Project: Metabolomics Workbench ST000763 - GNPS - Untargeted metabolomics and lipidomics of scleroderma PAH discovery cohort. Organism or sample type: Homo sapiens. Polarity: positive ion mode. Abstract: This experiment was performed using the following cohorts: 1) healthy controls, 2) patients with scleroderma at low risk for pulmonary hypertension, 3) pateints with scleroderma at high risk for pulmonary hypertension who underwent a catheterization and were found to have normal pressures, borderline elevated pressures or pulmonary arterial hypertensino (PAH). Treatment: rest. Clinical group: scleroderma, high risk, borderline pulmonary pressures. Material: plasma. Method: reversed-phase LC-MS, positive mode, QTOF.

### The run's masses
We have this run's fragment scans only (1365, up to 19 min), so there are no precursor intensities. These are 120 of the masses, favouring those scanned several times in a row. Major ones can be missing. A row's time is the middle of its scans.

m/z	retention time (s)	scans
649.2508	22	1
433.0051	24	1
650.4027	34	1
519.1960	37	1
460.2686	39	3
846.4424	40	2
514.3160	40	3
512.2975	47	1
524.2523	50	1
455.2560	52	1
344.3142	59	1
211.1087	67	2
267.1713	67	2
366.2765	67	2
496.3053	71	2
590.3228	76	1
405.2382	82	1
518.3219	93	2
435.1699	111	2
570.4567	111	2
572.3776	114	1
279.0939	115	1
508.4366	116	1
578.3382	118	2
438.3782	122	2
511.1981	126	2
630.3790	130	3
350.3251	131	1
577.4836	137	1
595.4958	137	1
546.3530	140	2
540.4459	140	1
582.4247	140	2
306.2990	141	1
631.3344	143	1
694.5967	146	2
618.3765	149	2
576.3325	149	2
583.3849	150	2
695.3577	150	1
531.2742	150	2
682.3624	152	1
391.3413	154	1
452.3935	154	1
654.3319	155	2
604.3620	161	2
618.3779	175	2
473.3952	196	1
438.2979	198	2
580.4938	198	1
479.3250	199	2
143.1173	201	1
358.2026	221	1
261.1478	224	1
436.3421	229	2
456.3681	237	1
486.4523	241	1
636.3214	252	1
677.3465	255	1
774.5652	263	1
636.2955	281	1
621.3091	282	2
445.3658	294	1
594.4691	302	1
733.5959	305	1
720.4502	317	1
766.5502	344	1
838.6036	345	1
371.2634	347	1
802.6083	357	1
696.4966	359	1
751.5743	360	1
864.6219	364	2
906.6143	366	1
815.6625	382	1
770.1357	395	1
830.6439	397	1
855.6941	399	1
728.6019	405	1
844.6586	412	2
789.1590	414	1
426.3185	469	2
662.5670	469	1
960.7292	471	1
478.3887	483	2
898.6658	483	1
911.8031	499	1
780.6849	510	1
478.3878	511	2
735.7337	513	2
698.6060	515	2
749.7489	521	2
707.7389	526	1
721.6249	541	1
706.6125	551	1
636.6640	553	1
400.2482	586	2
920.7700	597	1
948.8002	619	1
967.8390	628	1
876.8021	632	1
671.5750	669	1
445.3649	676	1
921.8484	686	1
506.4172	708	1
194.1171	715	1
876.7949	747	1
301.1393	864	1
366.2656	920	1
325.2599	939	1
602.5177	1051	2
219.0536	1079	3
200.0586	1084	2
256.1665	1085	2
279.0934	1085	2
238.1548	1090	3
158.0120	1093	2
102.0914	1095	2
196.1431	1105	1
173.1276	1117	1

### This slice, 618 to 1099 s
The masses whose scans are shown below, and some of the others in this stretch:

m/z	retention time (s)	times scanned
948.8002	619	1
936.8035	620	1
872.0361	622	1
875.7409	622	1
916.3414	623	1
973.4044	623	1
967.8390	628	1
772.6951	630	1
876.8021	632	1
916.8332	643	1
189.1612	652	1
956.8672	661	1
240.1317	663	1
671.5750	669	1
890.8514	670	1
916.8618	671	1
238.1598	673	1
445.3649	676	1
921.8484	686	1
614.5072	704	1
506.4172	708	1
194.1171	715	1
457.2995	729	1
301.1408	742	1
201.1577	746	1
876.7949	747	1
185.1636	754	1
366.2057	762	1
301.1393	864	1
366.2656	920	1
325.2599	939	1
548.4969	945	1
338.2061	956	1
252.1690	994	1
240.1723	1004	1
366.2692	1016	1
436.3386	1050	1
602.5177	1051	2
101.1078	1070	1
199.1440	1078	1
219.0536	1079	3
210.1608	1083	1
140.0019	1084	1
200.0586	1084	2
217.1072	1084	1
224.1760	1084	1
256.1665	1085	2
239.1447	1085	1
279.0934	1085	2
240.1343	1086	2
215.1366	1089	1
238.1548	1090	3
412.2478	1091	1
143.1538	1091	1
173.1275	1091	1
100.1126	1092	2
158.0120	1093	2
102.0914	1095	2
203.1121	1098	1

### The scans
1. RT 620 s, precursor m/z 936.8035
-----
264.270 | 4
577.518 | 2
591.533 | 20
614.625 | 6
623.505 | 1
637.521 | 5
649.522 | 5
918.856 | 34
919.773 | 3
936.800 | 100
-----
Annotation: Lipid: TG 57:7 (C60H102O6, [M+NH4]+).
Peak formulas, by exact mass: 577.518 C37H69O4+ | 591.533 C38H71O4+ | 614.625 C42H80NO+ | 623.505 C41H67O4+ | 637.521 C42H69O4+ | 649.522 C43H69O4+ | 919.773 C60H103O6+ loss of NH3 | 936.800 C60H106NO6+ (precursor)

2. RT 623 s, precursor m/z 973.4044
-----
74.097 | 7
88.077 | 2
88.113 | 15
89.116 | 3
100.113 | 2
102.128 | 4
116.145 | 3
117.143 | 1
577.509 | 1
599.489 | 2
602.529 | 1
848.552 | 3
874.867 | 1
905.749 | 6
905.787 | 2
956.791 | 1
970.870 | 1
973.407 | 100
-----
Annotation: Small ions: 102.128 C6H16N+, 100.113 C6H14N+, 88.113 C5H14N+, 74.097 C4H12N+. No confident formula. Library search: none.

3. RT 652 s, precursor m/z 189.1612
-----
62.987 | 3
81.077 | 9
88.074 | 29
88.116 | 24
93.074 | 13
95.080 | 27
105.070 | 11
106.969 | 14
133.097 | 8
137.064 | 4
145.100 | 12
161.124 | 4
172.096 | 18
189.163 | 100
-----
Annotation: Small ions: 145.100 C11H13+, 133.097 C5H13N2O2+. No confident formula. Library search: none.

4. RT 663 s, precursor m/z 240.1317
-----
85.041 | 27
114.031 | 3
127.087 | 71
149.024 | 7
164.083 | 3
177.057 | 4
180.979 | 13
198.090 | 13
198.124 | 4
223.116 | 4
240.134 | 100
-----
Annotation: Small ions: 127.087 C6H11N2O+, 85.041 C3H5N2O+. No confident formula. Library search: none.

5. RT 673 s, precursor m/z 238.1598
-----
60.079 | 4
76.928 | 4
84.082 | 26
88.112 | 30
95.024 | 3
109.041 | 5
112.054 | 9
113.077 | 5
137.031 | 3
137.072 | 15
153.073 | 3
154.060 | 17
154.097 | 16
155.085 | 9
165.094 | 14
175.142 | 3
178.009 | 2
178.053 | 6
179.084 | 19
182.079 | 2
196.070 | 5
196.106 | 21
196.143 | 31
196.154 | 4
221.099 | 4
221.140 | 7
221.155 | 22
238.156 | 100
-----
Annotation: Small ions: 88.112 C5H14N+. No confident formula. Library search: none.

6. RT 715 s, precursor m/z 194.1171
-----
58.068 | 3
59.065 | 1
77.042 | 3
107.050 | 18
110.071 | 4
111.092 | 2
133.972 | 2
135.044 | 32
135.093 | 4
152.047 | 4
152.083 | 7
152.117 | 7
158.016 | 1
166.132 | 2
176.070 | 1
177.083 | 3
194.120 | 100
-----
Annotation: Losses from the precursor: C3H9N to 135.044. Formula candidates: C11H16NO2+ 0.79. If right, neutral C11H15NO2, [M+H]+. Assuming C11H16NO2+: peaks explained: 135.044 C8H7O2+, 107.050 C7H7O+. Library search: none.

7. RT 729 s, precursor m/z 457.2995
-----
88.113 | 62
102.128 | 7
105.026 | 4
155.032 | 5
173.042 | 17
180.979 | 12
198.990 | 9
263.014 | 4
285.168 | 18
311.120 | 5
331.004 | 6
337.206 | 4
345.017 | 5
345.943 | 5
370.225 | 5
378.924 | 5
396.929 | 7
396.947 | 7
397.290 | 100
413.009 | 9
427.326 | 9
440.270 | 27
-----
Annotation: Small ions: 102.128 C6H16N+, 88.113 C5H14N+. No confident formula. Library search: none.

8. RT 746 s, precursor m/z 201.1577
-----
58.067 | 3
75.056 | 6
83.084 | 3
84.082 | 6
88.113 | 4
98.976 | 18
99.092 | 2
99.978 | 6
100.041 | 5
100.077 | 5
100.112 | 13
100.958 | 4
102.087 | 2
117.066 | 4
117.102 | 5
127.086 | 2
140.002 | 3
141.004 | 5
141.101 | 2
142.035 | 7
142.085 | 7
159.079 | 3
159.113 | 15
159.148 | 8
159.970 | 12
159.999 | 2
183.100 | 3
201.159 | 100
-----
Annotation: Losses from the precursor: C2H2O to 159.148, C3H9N to 142.085. Small ions: 117.102 C5H13N2O+. No confident formula. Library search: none.

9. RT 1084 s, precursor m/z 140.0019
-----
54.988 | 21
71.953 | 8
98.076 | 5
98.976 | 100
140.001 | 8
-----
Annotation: Likely inorganic or metal-containing ion. Confidence 0.80.

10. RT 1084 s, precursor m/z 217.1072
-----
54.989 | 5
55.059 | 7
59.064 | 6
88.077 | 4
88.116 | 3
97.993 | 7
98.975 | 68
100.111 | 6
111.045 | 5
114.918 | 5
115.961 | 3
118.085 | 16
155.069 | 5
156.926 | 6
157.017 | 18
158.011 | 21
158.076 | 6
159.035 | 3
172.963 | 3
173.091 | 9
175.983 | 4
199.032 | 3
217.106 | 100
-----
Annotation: Ion formula probably C10H17O5+. The call may need more than this one scan.

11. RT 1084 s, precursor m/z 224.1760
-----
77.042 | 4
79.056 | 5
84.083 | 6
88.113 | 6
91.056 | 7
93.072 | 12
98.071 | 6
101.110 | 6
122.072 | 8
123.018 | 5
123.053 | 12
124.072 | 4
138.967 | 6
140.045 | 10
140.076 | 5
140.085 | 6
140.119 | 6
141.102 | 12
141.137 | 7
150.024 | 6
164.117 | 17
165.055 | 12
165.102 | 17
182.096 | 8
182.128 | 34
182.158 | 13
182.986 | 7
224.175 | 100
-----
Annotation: Losses from the precursor: C3H9N to 165.102. Small ions: 88.113 C5H14N+. No confident formula. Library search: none.

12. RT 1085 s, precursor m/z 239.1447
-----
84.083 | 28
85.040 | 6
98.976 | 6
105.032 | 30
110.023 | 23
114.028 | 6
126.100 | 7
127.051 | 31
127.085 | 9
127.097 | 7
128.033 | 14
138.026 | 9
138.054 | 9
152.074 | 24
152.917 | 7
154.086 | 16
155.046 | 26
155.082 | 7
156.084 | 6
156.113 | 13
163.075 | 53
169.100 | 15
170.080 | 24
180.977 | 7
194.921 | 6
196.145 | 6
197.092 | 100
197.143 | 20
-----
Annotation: No confident formula. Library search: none.

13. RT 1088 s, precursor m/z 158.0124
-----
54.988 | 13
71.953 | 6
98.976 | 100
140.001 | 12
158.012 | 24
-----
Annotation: Likely inorganic or metal-containing ion. Confidence 0.80.

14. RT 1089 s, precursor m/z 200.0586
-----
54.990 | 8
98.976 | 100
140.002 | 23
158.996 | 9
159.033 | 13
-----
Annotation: Likely calcium adduct ion: CaC7H14NO3+. Confidence 0.58.

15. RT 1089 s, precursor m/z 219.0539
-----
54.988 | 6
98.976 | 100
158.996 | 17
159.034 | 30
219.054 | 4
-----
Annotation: Likely metal adduct ion. Confidence 0.60.

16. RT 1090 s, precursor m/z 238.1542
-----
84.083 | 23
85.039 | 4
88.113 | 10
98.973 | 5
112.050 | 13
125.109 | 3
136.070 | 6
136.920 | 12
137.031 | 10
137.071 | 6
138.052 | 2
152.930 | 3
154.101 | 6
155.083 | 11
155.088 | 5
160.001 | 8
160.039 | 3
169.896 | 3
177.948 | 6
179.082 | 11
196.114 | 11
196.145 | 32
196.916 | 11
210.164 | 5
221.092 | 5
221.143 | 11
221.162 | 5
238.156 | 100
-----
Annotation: Small ions: 112.050 C4H6N3O+, 88.113 C5H14N+, 85.039 C3H5N2O+. No confident formula. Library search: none.

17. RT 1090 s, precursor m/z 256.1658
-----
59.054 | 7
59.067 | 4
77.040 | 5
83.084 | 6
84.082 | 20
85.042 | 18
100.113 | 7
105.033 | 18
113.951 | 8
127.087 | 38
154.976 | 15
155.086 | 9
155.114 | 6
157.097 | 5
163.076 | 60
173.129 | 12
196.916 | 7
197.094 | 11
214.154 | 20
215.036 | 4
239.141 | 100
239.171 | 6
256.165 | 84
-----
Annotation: Small ions: 127.087 C6H11N2O+, 84.082 C5H10N+, 83.084 C6H11+. Possible markers: 84.082 (lysine or pipecolate immonium). No confident formula. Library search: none.

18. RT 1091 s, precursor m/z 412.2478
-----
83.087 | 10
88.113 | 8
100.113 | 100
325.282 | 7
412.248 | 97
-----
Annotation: Likely formula C25H33NO4 ([M+H]+, ion C25H34NO4+). A better scan would help confirm this. Confidence 0.71.
Peak formulas, by exact mass: 88.113 C5H14N+ | 100.113 C6H14N+ | 412.248 C25H34NO4+ (precursor)

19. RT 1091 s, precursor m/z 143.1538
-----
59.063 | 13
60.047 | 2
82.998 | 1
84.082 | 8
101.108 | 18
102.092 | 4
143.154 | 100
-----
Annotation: Ion formula probably C8H19N2+. The call may need more than this one scan.

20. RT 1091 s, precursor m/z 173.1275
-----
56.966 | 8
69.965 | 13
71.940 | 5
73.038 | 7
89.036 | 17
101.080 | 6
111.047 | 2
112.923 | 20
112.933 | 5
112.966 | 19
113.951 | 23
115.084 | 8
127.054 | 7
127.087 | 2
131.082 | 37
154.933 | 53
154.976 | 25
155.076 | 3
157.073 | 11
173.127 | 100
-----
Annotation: Losses from the precursor: C3H6 to 131.082. No confident formula. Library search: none.

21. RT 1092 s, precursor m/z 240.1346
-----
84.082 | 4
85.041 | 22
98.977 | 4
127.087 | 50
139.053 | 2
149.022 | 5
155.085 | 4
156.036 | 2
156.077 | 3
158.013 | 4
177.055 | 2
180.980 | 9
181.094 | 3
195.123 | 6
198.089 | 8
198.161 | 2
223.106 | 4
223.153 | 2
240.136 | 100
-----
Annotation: Losses from the precursor: C3H6 to 198.089. Small ions: 127.087 C6H11N2O+. No confident formula. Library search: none.

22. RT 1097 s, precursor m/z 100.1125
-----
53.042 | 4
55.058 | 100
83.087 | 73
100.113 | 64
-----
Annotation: Composition C6H14N+; not identified further.

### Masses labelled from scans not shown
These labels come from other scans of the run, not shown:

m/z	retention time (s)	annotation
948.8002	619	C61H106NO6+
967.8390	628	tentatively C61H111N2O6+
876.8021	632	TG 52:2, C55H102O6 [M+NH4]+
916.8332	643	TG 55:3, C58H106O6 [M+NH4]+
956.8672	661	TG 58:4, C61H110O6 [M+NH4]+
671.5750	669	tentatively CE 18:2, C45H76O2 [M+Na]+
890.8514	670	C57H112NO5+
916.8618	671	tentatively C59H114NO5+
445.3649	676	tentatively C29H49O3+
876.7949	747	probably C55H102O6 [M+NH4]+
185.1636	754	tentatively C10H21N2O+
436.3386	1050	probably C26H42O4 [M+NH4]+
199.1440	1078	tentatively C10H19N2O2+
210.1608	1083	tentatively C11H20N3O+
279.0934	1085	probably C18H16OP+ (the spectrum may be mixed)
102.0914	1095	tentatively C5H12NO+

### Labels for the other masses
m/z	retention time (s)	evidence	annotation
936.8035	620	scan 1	TG 57:7, C60H102O6 [M+NH4]+
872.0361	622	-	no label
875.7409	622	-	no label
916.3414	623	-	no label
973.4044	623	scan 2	no label
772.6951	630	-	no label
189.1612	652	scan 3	no label
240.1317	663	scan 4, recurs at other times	no label (perhaps background, or a peak's tail)
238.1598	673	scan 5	no label
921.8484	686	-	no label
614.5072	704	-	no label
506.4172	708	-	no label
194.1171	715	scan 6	no label
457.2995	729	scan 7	no label
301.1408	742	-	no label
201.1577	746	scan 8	no label
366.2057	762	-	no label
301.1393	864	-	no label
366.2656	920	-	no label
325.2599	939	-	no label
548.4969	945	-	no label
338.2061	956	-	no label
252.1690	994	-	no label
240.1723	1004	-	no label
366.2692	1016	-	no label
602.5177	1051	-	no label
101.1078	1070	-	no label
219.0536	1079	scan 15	probably a metal adduct ion
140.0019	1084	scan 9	probably an inorganic or metal-containing ion
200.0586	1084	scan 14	probably a calcium adduct ion
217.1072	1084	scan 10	tentatively C10H17O5+
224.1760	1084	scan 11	no label
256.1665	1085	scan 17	no label
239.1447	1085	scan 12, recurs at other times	no label (perhaps background, or a peak's tail)
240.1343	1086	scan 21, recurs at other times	no label (perhaps background, or a peak's tail)
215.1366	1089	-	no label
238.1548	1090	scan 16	no label
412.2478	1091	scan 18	probably C25H33NO4 [M+H]+
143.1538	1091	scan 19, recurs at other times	tentatively C8H19N2+ (perhaps background, or a peak's tail)
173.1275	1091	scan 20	no label
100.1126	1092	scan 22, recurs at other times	probably C6H14N+ (perhaps background, or a peak's tail)
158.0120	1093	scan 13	probably an inorganic or metal-containing ion
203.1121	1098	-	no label